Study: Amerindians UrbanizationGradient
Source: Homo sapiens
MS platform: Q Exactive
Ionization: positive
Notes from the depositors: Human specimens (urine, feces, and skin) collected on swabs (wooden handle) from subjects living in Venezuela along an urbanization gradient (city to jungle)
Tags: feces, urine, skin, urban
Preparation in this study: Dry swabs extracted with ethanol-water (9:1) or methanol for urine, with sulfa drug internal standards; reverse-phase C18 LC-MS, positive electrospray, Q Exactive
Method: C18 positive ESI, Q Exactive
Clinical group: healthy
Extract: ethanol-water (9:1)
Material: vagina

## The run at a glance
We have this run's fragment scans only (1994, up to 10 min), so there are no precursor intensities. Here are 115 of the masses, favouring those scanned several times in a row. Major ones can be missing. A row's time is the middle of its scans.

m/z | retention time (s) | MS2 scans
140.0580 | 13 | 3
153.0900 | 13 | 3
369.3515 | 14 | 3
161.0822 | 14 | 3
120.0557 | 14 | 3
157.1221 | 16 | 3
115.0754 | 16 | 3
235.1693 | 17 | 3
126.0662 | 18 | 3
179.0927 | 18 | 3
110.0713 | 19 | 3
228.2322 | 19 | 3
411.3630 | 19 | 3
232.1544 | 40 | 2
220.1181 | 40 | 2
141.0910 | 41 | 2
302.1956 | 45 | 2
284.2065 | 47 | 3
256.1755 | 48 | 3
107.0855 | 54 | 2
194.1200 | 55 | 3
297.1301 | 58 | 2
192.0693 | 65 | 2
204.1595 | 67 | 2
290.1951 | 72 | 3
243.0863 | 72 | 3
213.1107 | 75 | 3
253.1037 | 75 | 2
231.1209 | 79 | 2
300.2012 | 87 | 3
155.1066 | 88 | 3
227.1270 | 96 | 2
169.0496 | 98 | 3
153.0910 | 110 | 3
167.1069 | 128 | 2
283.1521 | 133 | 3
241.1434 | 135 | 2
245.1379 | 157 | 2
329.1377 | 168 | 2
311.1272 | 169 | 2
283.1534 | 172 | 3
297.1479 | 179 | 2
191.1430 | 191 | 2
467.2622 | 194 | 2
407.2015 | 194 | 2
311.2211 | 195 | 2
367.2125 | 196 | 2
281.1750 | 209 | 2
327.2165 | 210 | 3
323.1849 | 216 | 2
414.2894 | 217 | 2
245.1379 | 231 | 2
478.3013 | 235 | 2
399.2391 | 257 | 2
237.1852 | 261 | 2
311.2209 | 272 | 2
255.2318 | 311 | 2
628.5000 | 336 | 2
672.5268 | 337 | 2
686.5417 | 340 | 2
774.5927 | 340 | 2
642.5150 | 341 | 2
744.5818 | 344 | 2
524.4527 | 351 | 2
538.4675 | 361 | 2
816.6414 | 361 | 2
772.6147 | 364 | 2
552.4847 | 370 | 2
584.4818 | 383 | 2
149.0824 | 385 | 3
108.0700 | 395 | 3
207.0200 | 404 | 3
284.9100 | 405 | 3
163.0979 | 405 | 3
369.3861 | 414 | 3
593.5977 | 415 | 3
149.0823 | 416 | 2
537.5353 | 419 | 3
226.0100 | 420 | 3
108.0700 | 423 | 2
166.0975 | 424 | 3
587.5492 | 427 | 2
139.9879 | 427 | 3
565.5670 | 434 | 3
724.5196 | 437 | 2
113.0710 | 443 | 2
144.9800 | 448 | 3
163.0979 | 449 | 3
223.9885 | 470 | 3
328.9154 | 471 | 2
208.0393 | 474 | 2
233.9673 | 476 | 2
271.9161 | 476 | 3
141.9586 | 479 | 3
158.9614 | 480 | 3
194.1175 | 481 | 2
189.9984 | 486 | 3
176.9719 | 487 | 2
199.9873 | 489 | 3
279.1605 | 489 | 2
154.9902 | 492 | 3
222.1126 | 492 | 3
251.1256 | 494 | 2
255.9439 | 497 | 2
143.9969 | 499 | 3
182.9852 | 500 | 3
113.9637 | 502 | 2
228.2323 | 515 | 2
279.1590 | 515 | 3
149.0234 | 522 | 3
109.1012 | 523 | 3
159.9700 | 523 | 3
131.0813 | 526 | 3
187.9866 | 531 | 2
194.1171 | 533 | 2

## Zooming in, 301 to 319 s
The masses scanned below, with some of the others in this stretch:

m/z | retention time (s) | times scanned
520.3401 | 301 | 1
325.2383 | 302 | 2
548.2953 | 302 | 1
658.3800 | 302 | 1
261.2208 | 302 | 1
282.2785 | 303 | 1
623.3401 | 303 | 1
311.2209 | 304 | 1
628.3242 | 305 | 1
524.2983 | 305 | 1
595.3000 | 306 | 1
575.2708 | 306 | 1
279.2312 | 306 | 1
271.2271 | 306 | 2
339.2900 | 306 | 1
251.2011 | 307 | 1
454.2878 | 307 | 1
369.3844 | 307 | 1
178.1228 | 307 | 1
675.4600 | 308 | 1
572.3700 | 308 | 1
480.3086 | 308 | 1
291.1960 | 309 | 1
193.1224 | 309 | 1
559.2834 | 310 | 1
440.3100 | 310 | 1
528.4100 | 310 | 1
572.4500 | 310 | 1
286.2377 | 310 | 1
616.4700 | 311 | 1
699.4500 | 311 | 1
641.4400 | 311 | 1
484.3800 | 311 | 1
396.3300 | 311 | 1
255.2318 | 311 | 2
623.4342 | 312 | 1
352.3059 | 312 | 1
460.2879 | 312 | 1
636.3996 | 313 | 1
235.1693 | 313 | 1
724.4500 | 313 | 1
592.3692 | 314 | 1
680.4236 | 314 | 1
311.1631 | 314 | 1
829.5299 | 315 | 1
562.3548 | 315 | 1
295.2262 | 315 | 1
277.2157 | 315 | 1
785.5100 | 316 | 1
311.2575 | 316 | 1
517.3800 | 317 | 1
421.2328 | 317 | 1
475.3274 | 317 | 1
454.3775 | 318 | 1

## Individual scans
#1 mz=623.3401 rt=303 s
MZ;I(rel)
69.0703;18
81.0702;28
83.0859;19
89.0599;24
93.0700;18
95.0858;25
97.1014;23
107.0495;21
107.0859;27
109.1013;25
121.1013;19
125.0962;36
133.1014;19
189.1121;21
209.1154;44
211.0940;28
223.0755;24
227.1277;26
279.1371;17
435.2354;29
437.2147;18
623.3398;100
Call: Likely formula C31H52O11 ([M+Na]+, ion C31H52NaO11+).
Annotated peaks: 69.0703 C5H9+; 81.0702 C6H9+; 83.0859 C6H11+; 89.0599 C4H9O2+; 93.0700 C7H9+; 95.0858 C7H11+; 97.1014 C7H13+; 107.0495 C7H7O+; 107.0859 C8H11+; 109.1013 C8H13+; 121.1013 C9H13+; 125.0962 C8H13O+; 133.1014 C10H13+; 189.1121 C9H17O4+; 209.1154 C10H18NaO3+; 211.0940 C9H16NaO4+; 223.0755 C15H11O2+; 227.1277 C12H19O4+; 435.2354 C22H36NaO7+; 437.2147 C21H34NaO8+; 623.3398 C31H52NaO11+ (precursor)

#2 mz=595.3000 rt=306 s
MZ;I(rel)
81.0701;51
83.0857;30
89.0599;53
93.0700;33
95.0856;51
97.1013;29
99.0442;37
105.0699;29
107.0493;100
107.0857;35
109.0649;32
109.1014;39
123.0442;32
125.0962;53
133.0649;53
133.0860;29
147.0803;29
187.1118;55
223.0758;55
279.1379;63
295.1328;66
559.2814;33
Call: Precursor loses 2 H2O to 559.2814. Fragments with one fitting formula: 109.1014 C8H13+, 107.0857 C8H11+, 105.0699 C8H9+, 97.1013 C7H13+, 95.0856 C7H11+, 93.0700 C7H9+, 89.0599 C4H9O2+, 83.0857 C6H11+, 81.0701 C6H9+. No formula scored well. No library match.

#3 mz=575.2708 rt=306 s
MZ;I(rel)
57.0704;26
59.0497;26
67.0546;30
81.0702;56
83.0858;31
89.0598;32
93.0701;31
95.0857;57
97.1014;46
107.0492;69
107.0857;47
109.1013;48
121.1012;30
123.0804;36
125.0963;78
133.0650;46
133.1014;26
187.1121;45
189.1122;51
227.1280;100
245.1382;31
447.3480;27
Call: Candidate ion formulas, none certain: C27H43O13+, score 0.65. The first would be C27H42O13 as [M+H]+. Under C27H43O13+: assigned ions: 245.1382 C12H21O5+, 227.1280 C12H19O4+, 189.1122 C9H17O4+, 187.1121 C13H15O+, 133.1014 C10H13+, 133.0650 C9H9O+, 125.0963 C8H13O+, 121.1012 C9H13+, 109.1013 C8H13+, 107.0857 C8H11+, 107.0492 C7H7O+, 97.1014 C7H13+, 95.0857 C7H11+, 93.0701 C7H9+, 89.0598 C4H9O2+, 83.0858 C6H11+, 81.0702 C6H9+, 67.0546 C5H7+, 59.0497 C3H7O+, 57.0704 C4H9+. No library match.

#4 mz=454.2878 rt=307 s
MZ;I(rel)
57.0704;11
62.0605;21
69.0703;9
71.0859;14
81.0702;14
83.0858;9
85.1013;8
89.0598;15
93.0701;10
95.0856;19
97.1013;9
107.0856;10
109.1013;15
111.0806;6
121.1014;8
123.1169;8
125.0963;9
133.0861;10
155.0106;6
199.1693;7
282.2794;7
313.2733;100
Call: Fragments with one fitting formula: 123.1169 C9H15+, 121.1014 C9H13+, 109.1013 C8H13+, 107.0856 C8H11+, 97.1013 C7H13+, 95.0856 C7H11+, 93.0701 C7H9+, 89.0598 C4H9O2+, 85.1013 C6H13+, 83.0858 C6H11+, 81.0702 C6H9+, 71.0859 C5H11+, 69.0703 C5H9+, 62.0605 C2H8NO+, 57.0704 C4H9+. No formula scored well. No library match.

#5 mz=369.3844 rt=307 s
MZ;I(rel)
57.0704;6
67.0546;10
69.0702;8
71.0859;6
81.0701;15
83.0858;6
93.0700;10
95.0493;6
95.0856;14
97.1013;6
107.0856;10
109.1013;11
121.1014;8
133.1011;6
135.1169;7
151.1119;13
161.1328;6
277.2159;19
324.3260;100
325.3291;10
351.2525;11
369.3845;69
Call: Precursor loses C2H7N to 324.3260. Fragments with one fitting formula: 161.1328 C12H17+, 135.1169 C10H15+, 133.1011 C10H13+, 121.1014 C9H13+, 109.1013 C8H13+, 107.0856 C8H11+, 97.1013 C7H13+, 95.0856 C7H11+, 93.0700 C7H9+, 83.0858 C6H11+, 81.0701 C6H9+, 71.0859 C5H11+, 69.0702 C5H9+, 67.0546 C5H7+, 57.0704 C4H9+. Candidate ion formulas, none certain: C23H49N2O+, score 0.31. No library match.

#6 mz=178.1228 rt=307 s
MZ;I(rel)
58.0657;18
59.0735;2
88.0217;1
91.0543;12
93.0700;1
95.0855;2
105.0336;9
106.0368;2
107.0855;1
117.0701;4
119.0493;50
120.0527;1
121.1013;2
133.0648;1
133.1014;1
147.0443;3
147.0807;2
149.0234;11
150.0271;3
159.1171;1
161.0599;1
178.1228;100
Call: Likely formula C11H16NO ([M]+, ion C11H16NO+).
Annotated peaks: 58.0657 C3H8N+; 91.0543 C7H7+ loss of C4H9NO; 105.0336 C7H5O+ loss of C4H11N; 117.0701 C9H9+ loss of C2H7NO; 119.0493 C8H7O+ loss of C3H9N; 178.1228 C11H16NO+ (precursor)

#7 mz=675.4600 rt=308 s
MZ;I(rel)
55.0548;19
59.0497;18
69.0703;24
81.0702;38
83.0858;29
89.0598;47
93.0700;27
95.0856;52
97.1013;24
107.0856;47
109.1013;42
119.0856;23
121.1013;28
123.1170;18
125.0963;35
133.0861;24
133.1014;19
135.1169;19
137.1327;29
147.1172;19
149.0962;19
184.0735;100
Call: Fragments with one fitting formula: 147.1172 C11H15+, 137.1327 C10H17+, 135.1169 C10H15+, 133.1014 C10H13+, 123.1170 C9H15+, 121.1013 C9H13+, 119.0856 C9H11+, 109.1013 C8H13+, 107.0856 C8H11+, 97.1013 C7H13+, 95.0856 C7H11+, 93.0700 C7H9+, 89.0598 C4H9O2+, 83.0858 C6H11+, 81.0702 C6H9+, 69.0703 C5H9+, 59.0497 C3H7O+, 55.0548 C4H7+. Candidate ion formulas, none certain: C36H68O9P+, score 0.38. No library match.

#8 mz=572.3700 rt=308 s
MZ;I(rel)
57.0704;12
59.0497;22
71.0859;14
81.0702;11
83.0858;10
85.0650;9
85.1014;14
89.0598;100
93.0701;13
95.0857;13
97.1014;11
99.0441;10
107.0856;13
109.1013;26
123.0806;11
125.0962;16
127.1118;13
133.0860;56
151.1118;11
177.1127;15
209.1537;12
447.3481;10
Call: Best ion formula, uncertain: C30H55NO7P+. A better scan would help confirm this.
Annotated peaks: 57.0704 C4H9+; 59.0497 C3H7O+; 71.0859 C5H11+; 81.0702 C6H9+; 83.0858 C6H11+; 85.0650 C5H9O+; 85.1014 C6H13+; 93.0701 C7H9+; 95.0857 C7H11+; 97.1014 C7H13+; 99.0441 C5H7O2+; 107.0856 C8H11+; 109.1013 C8H13+; 125.0962 C8H13O+; 127.1118 C8H15O+; 151.1118 C10H15O+; 209.1537 C13H21O2+; 447.3481 C28H47O4+

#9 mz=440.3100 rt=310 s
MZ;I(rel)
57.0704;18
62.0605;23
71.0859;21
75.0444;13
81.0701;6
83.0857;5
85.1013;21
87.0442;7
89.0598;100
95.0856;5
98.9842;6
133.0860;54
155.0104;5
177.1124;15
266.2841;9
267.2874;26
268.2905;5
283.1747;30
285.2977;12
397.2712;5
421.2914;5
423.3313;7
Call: Fragments with one fitting formula: 95.0856 C7H11+, 89.0598 C4H9O2+, 87.0442 C4H7O2+, 85.1013 C6H13+, 81.0701 C6H9+, 75.0444 C3H7O2+, 71.0859 C5H11+, 62.0605 C2H8NO+, 57.0704 C4H9+. Candidate ion formulas, none certain: C23H42N3O5+, score 0.12. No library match.

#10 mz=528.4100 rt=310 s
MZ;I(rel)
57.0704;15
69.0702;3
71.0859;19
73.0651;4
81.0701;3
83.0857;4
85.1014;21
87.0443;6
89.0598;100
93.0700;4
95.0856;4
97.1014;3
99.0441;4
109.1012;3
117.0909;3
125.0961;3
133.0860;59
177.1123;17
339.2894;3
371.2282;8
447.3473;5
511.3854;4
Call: Tentatively CCCCCCCCCCOCCOCCOCCOCCOCCOCCOCCOCCO or a related isomer (C26H54O9, [M+NH4]+).
Annotated peaks: 57.0704 C4H9+; 71.0859 C5H11+; 73.0651 C4H9O+; 83.0857 C6H11+; 85.1014 C6H13+; 87.0443 C4H7O2+; 89.0598 C4H9O2+; 93.0700 C7H9+; 95.0856 C7H11+; 133.0860 C6H13O3+; 177.1123 C8H17O4+; 371.2282 C16H35O9+

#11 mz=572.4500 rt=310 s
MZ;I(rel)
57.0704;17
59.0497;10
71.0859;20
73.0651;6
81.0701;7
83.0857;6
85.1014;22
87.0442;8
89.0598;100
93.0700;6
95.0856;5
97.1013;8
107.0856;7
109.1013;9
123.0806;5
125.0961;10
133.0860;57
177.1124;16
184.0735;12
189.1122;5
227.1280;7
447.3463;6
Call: Best ion formula, uncertain: C30H63NNaO7+. This ion alone may not settle the call.
Annotated peaks: 57.0704 C4H9+; 59.0497 C3H7O+; 71.0859 C5H11+; 73.0651 C4H9O+; 81.0701 C6H9+; 83.0857 C6H11+; 85.1014 C6H13+; 87.0442 C4H7O2+; 93.0700 C7H9+; 95.0856 C7H11+; 97.1013 C7H13+; 107.0856 C8H11+; 109.1013 C8H13+; 125.0961 C8H13O+; 189.1122 C9H17O4+; 227.1280 C12H19O4+

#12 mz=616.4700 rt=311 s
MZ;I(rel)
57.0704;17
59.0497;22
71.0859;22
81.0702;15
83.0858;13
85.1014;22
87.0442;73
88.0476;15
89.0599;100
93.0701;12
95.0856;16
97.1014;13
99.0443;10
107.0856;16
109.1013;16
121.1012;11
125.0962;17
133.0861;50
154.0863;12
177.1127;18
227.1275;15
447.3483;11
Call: Fragments with one fitting formula: 121.1012 C9H13+, 109.1013 C8H13+, 107.0856 C8H11+, 99.0443 C5H7O2+, 97.1014 C7H13+, 95.0856 C7H11+, 93.0701 C7H9+, 89.0599 C4H9O2+, 87.0442 C4H7O2+, 85.1014 C6H13+, 83.0858 C6H11+, 81.0702 C6H9+, 71.0859 C5H11+, 59.0497 C3H7O+, 57.0704 C4H9+. No formula scored well. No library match.

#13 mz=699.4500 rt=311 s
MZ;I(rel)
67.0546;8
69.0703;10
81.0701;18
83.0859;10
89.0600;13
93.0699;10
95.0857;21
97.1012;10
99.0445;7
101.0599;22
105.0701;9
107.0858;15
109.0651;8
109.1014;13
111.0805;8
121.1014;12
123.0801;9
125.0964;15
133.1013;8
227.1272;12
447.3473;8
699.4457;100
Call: Fragments with one fitting formula: 133.1013 C10H13+, 125.0964 C8H13O+, 121.1014 C9H13+, 109.1014 C8H13+, 109.0651 C7H9O+, 107.0858 C8H11+, 105.0701 C8H9+, 99.0445 C5H7O2+, 97.1012 C7H13+, 95.0857 C7H11+, 93.0699 C7H9+, 89.0600 C4H9O2+, 83.0859 C6H11+, 81.0701 C6H9+, 69.0703 C5H9+, 67.0546 C5H7+. Candidate ion formulas, none certain: C41H63O9+, score 0.09. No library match.

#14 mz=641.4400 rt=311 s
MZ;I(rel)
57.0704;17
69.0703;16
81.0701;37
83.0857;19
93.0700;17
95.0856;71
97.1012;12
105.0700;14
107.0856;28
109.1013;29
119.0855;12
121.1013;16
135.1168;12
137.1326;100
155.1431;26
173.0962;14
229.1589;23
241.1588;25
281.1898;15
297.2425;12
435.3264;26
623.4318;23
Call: Best ion formula, uncertain: C39H61O7+. This ion alone may not settle the call.
Annotated peaks: 57.0704 C4H9+; 69.0703 C5H9+; 81.0701 C6H9+; 83.0857 C6H11+; 93.0700 C7H9+; 95.0856 C7H11+; 97.1012 C7H13+; 105.0700 C8H9+; 107.0856 C8H11+; 109.1013 C8H13+; 119.0855 C9H11+; 121.1013 C9H13+; 135.1168 C10H15+; 137.1326 C10H17+; 155.1431 C10H19O+; 173.0962 C12H13O+; 229.1589 C16H21O+; 241.1588 C17H21O+; 281.1898 C20H25O+; 297.2425 C18H33O3+; 435.3264 C30H43O2+; 623.4318 C39H59O6+ loss of H2O

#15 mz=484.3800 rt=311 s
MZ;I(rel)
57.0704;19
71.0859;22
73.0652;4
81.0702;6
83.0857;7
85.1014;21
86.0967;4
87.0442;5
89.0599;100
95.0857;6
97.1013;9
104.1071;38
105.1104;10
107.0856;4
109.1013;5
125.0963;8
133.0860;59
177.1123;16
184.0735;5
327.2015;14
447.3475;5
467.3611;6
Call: Fragments with one fitting formula: 104.1071 C5H14NO+, 97.1013 C7H13+, 95.0857 C7H11+, 89.0599 C4H9O2+, 85.1014 C6H13+, 83.0857 C6H11+, 81.0702 C6H9+, 71.0859 C5H11+, 57.0704 C4H9+. No formula scored well. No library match.

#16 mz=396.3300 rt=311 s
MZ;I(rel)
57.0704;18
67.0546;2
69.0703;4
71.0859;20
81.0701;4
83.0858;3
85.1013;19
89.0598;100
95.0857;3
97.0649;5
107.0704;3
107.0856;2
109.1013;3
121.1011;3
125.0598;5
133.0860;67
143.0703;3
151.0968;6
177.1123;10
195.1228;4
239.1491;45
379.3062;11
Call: Tentatively 2-[2-[2-[2-(2-decoxyethoxy)ethoxy]ethoxy]ethoxy]ethanol, CCCCCCCCCCOCCOCCOCCOCCOCCO or a related isomer (C20H42O6, [M+NH4]+).
Annotated peaks: 57.0704 C4H9+; 69.0703 C5H9+; 71.0859 C5H11+; 81.0701 C6H9+; 85.1013 C6H13+; 89.0598 C4H9O2+; 97.0649 C6H9O+; 125.0598 C7H9O2+; 133.0860 C6H13O3+; 151.0968 C6H15O4+; 177.1123 C8H17O4+; 195.1228 C8H19O5+; 239.1491 C10H23O6+; 379.3062 C20H43O6+ loss of NH3

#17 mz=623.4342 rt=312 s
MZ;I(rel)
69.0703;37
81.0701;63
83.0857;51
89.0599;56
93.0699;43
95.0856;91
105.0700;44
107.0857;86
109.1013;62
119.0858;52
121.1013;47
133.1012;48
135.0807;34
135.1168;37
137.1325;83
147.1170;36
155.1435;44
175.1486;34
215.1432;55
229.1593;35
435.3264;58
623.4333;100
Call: Fragments with one fitting formula: 155.1435 C10H19O+, 147.1170 C11H15+, 137.1325 C10H17+, 135.1168 C10H15+, 135.0807 C9H11O+, 133.1012 C10H13+, 121.1013 C9H13+, 119.0858 C9H11+, 109.1013 C8H13+, 107.0857 C8H11+, 105.0700 C8H9+, 95.0856 C7H11+, 93.0699 C7H9+, 89.0599 C4H9O2+, 83.0857 C6H11+, 81.0701 C6H9+, 69.0703 C5H9+. Candidate ion formulas, none certain: C33H59N4O7+, score 0.18. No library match.

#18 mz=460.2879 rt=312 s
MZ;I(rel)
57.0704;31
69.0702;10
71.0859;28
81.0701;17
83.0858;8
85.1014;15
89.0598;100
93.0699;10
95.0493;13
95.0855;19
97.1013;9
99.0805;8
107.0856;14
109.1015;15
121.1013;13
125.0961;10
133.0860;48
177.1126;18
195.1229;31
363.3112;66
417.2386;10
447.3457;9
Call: Likely formula C23H38O8 ([M+NH4]+, ion C23H42NO8+). A better scan would help confirm this.
Ranked candidates for C23H38O8 [M+NH4]+: 12% CC1(C)COC(=O)CCCCC(=O)OCCCCCCOC(=O)CCCCC(=O)OC1; 8% CC1(C)CCOC(=O)CCCCC(=O)OCC(C)(C)COC(=O)CCCCC(=O)OC1 (in silico); 80% not listed
Annotated peaks: 57.0704 C4H9+; 69.0702 C5H9+; 71.0859 C5H11+; 81.0701 C6H9+; 83.0858 C6H11+; 85.1014 C6H13+; 89.0598 C4H9O2+; 93.0699 C7H9+; 95.0493 C6H7O+; 95.0855 C7H11+; 97.1013 C7H13+; 99.0805 C6H11O+; 107.0856 C8H11+; 109.1015 C8H13+; 121.1013 C9H13+; 125.0961 C8H13O+; 133.0860 C6H13O3+; 177.1126 C8H17O4+; 195.1229 C8H19O5+

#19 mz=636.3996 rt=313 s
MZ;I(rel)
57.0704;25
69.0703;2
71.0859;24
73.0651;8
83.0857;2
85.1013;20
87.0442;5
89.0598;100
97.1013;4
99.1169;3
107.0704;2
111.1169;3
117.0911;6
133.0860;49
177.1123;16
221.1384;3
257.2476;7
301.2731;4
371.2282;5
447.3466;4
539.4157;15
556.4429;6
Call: Likely formula C28H58O12S ([M+NH4]+, ion C28H62NO12S+). Class: Organic sulfuric acids and derivatives.
Ranked candidates for C28H58O12S [M+NH4]+: 50% CCCCCCCCCCCCOCCOCCOCCOCCOCCOCCOCCOCCOS(=O)(=O)O; 50% not listed
Annotated peaks: 57.0704 C4H9+; 71.0859 C5H11+; 73.0651 C4H9O+; 85.1013 C6H13+; 87.0442 C4H7O2+; 89.0598 C4H9O2+; 97.1013 C7H13+; 117.0911 C6H13O2+; 133.0860 C6H13O3+; 177.1123 C8H17O4+; 257.2476 C16H33O2+; 301.2731 C18H37O3+; 371.2282 C16H35O9+; 539.4157 C28H59O9+ loss of H3NO3S

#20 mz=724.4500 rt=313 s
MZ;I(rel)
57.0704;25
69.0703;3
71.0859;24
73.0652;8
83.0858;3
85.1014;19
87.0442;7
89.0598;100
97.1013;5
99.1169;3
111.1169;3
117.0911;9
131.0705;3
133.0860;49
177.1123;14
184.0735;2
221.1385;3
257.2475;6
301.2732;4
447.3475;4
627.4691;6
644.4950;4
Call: Likely formula C32H66O14S ([M+NH4]+, ion C32H70NO14S+).
Ranked candidates for C32H66O14S [M+NH4]+: 43% CCCCCCCCCCCCOCCOCCOCCOCCOCCOCCOCCOCCOCCOCCOS(=O)(=O)O; 57% not listed
Annotated peaks: 57.0704 C4H9+; 71.0859 C5H11+; 73.0652 C4H9O+; 85.1014 C6H13+; 87.0442 C4H7O2+; 89.0598 C4H9O2+; 97.1013 C7H13+; 117.0911 C6H13O2+; 133.0860 C6H13O3+; 177.1123 C8H17O4+; 257.2475 C16H33O2+; 301.2732 C18H37O3+; 627.4691 C32H67O11+ loss of H3NO3S

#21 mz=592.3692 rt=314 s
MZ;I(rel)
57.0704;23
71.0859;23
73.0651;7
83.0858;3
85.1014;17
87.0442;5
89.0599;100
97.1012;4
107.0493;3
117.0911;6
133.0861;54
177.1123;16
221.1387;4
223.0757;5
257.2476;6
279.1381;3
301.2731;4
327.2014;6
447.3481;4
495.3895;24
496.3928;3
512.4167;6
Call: Tentatively CCCCCCCCCCCCOCCOCCOCCOCCOCCOCCOCCOS(=O)(=O)O or a related isomer (C26H54O11S, [M+NH4]+).
Annotated peaks: 57.0704 C4H9+; 71.0859 C5H11+; 73.0651 C4H9O+; 85.1014 C6H13+; 87.0442 C4H7O2+; 89.0599 C4H9O2+; 97.1012 C7H13+; 117.0911 C6H13O2+; 133.0861 C6H13O3+; 177.1123 C8H17O4+; 221.1387 C10H21O5+; 223.0757 C15H11O2+; 257.2476 C16H33O2+; 301.2731 C18H37O3+; 327.2014 C14H31O8+; 447.3481 C25H51O4S+; 495.3895 C26H55O8+ loss of H3NO3S

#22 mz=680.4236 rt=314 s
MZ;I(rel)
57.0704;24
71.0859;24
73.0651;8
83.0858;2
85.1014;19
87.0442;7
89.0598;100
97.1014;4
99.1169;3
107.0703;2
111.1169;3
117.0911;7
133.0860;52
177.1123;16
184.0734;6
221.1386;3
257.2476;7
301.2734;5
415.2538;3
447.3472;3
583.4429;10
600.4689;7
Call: Tentatively CCCCCCCCCCCCOCCOCCOCCOCCOCCOCCOCCOCCOCCOS(=O)(=O)O or a related isomer (C30H62O13S, [M+NH4]+).
Annotated peaks: 57.0704 C4H9+; 71.0859 C5H11+; 73.0651 C4H9O+; 85.1014 C6H13+; 87.0442 C4H7O2+; 89.0598 C4H9O2+; 97.1014 C7H13+; 117.0911 C6H13O2+; 133.0860 C6H13O3+; 177.1123 C8H17O4+; 257.2476 C16H33O2+; 301.2734 C18H37O3+; 583.4429 C30H63O10+ loss of H3NO3S

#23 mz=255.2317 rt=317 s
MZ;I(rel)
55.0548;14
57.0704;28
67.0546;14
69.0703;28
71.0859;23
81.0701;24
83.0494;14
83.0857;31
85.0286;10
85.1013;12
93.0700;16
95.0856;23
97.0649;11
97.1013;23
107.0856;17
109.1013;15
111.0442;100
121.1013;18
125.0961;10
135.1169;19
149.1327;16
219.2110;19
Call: The ion is C16H31O2+.
Annotated peaks: 55.0548 C4H7+; 57.0704 C4H9+; 67.0546 C5H7+; 69.0703 C5H9+; 71.0859 C5H11+; 81.0701 C6H9+; 83.0494 C5H7O+; 83.0857 C6H11+; 85.0286 C4H5O2+; 85.1013 C6H13+; 93.0700 C7H9+; 95.0856 C7H11+; 97.0649 C6H9O+; 97.1013 C7H13+; 107.0856 C8H11+; 109.1013 C8H13+; 121.1013 C9H13+; 125.0961 C8H13O+; 135.1169 C10H15+; 219.2110 C16H27+ loss of 2 H2O

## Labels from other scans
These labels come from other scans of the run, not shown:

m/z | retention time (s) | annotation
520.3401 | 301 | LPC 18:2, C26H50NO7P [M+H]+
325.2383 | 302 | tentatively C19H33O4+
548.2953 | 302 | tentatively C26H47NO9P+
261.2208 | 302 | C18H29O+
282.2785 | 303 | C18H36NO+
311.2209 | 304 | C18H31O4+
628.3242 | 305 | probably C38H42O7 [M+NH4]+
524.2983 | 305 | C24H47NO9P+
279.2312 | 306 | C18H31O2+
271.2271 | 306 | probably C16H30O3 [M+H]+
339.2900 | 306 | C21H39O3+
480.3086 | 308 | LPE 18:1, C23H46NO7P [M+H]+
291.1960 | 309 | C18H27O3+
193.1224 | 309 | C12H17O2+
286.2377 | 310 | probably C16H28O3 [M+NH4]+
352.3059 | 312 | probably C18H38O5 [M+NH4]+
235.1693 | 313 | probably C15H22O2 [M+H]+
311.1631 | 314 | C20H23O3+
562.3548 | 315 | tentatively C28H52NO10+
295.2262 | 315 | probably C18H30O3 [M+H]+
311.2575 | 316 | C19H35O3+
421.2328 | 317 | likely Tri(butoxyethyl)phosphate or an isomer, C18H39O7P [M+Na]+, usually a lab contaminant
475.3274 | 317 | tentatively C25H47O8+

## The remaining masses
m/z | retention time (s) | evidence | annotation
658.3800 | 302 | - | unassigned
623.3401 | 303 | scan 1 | probably C31H52O11 [M+Na]+
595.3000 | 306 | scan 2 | unassigned
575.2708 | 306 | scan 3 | unassigned
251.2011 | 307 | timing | probably [M+H-H2O]+ of the molecule that gives 286.2377 (C16H28O3)
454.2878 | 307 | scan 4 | unassigned
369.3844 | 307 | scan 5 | unassigned
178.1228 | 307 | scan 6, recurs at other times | probably C11H16NO [M]+ (perhaps background, or a peak's tail)
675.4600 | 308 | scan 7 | unassigned
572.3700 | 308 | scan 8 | tentatively C30H55NO7P+
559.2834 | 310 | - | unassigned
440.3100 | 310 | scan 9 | unassigned
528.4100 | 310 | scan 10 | tentatively CCCCCCCCCCOCCOCCOCCOCCOCCOCCOCCOCCO or an isomer, C26H54O9 [M+NH4]+, usually a lab contaminant
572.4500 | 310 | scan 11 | tentatively C30H63NNaO7+
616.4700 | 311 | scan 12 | unassigned
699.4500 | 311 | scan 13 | unassigned
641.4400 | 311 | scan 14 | tentatively C39H61O7+
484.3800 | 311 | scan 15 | unassigned
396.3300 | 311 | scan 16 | tentatively 2-[2-[2-[2-(2-decoxyethoxy)ethoxy]ethoxy]ethoxy]ethanol or an isomer, C20H42O6 [M+NH4]+, usually a lab contaminant
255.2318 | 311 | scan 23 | C16H31O2+
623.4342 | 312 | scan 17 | unassigned
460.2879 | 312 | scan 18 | probably C23H38O8 [M+NH4]+
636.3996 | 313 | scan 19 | probably C28H58O12S [M+NH4]+, in a PEG-type series, so probably a contaminant
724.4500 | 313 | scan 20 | probably C32H66O14S [M+NH4]+, in a PEG-type series, so probably a contaminant
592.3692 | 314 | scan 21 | tentatively CCCCCCCCCCCCOCCOCCOCCOCCOCCOCCOCCOS(=O)(=O)O or an isomer, C26H54O11S [M+NH4]+, usually a lab contaminant
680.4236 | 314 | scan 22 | tentatively CCCCCCCCCCCCOCCOCCOCCOCCOCCOCCOCCOCCOCCOS(=O)(=O)O or an isomer, C30H62O13S [M+NH4]+, usually a lab contaminant
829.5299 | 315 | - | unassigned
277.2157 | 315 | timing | probably [M+H-H2O]+ of the molecule that gives 295.2262 (C18H30O3)
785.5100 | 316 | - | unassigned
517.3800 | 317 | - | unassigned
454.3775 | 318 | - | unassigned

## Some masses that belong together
- At 310 s, 2 masses probably come from one molecule, C16H28O3: 286.2377 [M+NH4]+ and 251.2011 [M+H-H2O]+.
- At 315 s, 2 masses probably come from one molecule, C18H30O3: 295.2262 [M+H]+ and 277.2157 [M+H-H2O]+.